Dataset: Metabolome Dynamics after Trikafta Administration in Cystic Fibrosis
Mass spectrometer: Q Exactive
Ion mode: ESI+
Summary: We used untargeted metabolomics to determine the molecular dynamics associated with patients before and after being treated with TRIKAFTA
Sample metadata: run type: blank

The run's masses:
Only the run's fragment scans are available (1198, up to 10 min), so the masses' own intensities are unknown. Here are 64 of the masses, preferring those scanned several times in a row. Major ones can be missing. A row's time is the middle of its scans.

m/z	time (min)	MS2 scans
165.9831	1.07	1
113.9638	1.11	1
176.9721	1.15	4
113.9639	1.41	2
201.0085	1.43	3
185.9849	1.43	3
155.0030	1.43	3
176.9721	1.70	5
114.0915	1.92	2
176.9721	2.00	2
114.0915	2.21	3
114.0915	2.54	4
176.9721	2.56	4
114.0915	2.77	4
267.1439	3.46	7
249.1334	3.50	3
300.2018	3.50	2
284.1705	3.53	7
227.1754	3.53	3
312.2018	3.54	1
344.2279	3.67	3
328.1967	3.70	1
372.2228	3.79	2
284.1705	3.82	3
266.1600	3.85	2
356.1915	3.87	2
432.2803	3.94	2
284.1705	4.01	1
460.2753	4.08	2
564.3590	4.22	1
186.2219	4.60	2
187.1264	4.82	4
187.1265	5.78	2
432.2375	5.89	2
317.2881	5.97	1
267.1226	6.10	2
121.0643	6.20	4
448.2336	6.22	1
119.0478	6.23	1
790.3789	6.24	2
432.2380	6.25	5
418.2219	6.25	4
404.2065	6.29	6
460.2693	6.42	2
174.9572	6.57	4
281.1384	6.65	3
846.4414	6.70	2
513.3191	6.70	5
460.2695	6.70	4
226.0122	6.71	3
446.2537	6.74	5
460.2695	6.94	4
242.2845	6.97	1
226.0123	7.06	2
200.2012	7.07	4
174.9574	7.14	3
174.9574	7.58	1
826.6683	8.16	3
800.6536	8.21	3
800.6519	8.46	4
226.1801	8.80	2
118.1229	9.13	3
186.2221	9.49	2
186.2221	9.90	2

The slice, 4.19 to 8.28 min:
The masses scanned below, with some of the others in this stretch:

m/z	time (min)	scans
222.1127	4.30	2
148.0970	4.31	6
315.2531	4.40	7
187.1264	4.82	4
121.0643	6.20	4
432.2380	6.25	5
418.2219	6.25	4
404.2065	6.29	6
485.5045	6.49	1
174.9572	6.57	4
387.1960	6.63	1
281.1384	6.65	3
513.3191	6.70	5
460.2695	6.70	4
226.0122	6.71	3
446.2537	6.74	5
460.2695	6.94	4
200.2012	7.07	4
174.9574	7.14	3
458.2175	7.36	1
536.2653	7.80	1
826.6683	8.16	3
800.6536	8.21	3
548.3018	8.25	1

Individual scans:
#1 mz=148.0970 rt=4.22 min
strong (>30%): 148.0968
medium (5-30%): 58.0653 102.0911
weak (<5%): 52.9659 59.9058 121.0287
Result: The ion is C6H14NO3+. (p = 1.00).
Assigned peaks: m/z 148.0968 C6H14NO3+ precursor; m/z 102.0911 C5H12NO+ loss of CH2O2; m/z 58.0653 C3H8N+ loss of C3H6O3

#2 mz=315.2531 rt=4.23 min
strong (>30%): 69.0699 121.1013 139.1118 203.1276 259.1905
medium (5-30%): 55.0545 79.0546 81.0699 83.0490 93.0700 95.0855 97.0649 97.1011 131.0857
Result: C18H34O4, seen as [M+H]+. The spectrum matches Dibutyl sebacate, CCCCOC(=O)CCCCCCCCC(=O)OCCCC (MSI level 2).
Assigned peaks: m/z 259.1905 C14H27O4+ (*OC(=O)CCCCCCCCC(=O)OCCCC); m/z 203.1276 C10H19O4+; m/z 139.1118 C9H15O+; m/z 131.0857 C10H11+; m/z 121.1013 C9H13+; m/z 97.1011 C7H13+; m/z 97.0649 C6H9O+; m/z 95.0855 C7H11+; m/z 93.0700 C7H9+; m/z 83.0490 C5H7O+; m/z 81.0699 C6H9+; m/z 79.0546 C6H7+; m/z 69.0699 C5H9+; m/z 55.0545 C4H7+

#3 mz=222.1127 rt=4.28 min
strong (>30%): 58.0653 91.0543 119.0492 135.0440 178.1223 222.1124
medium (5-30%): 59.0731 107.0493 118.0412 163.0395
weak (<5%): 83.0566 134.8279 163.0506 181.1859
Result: The ion is C12H16NO3+. (p = 1.00).
Assigned peaks: m/z 222.1124 C12H16NO3+ precursor; m/z 178.1223 C11H16NO+ loss of CO2; m/z 163.0395 C9H7O3+ loss of C3H9N; m/z 135.0440 C8H7O2+ loss of C4H9NO; m/z 119.0492 C8H7O+; m/z 118.0412 C8H6O+•; m/z 107.0493 C7H7O+; m/z 91.0543 C7H7+; m/z 58.0653 C3H8N+

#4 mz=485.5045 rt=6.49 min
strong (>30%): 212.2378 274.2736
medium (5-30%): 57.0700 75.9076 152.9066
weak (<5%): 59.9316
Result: Candidate ion formulas, none certain: C30H65N2O2+, score 0.79. The first would be C30H64N2O2 as [M+H]+. Under C30H65N2O2+: peaks explained: 274.2736 C16H36NO2+, 212.2378 C14H30N+, 57.0700 C4H9+.

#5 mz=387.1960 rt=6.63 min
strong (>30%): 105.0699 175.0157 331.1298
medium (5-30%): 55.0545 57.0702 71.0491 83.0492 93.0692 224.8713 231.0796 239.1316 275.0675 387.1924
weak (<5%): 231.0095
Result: Small ions: 105.0699 C8H9+, 83.0492 C5H7O+, 71.0491 C4H7O+, 57.0702 C4H9+, 55.0545 C4H7+.

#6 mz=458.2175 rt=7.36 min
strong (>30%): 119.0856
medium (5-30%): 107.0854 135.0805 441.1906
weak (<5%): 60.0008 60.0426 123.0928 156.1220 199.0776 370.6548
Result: Ion formula probably C25H32NO7+. (p = 0.74).
Assigned peaks: m/z 441.1906 C25H29O7+ loss of NH3; m/z 135.0805 C9H11O+; m/z 119.0856 C9H11+; m/z 107.0854 C8H11+

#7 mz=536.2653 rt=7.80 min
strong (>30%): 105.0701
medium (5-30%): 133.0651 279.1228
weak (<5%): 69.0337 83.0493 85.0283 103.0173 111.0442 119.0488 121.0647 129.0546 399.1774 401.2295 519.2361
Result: Candidate ion formulas, none certain: C31H38NO7+, score 0.45. Small ions: 105.0701 C8H9+.

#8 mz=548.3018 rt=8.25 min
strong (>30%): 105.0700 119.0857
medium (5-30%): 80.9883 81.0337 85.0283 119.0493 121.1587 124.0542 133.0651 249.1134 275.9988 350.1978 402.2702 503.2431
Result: Ion formula probably C33H42NO6+. (p = 0.63).
Assigned peaks: m/z 503.2431 C31H35O6+ loss of C2H7N; m/z 133.0651 C9H9O+; m/z 119.0857 C9H11+; m/z 119.0493 C8H7O+; m/z 105.0700 C8H9+; m/z 85.0283 C4H5O2+; m/z 81.0337 C5H5O+

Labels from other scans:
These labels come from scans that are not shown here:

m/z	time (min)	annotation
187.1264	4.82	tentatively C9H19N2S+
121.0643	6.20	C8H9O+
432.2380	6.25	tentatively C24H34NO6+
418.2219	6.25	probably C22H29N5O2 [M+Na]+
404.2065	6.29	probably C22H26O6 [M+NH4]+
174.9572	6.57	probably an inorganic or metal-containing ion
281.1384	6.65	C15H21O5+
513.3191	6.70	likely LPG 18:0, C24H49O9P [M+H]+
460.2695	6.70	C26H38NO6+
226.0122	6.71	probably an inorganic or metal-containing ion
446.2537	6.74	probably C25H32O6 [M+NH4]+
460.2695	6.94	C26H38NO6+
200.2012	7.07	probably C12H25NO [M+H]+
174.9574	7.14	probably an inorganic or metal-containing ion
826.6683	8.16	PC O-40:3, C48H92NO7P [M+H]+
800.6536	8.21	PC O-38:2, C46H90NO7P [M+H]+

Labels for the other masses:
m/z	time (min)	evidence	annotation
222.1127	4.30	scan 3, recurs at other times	C12H16NO3+ (perhaps background, or a peak's tail)
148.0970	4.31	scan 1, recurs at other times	C6H14NO3+ (perhaps background, or a peak's tail)
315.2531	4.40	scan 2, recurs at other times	putatively Dibutyl sebacate, C18H34O4 [M+H]+, usually a lab contaminant (perhaps background, or a peak's tail)
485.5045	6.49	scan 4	unassigned
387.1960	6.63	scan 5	unassigned
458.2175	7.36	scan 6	tentatively C25H32NO7+
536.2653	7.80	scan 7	unassigned
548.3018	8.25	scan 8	tentatively C33H42NO6+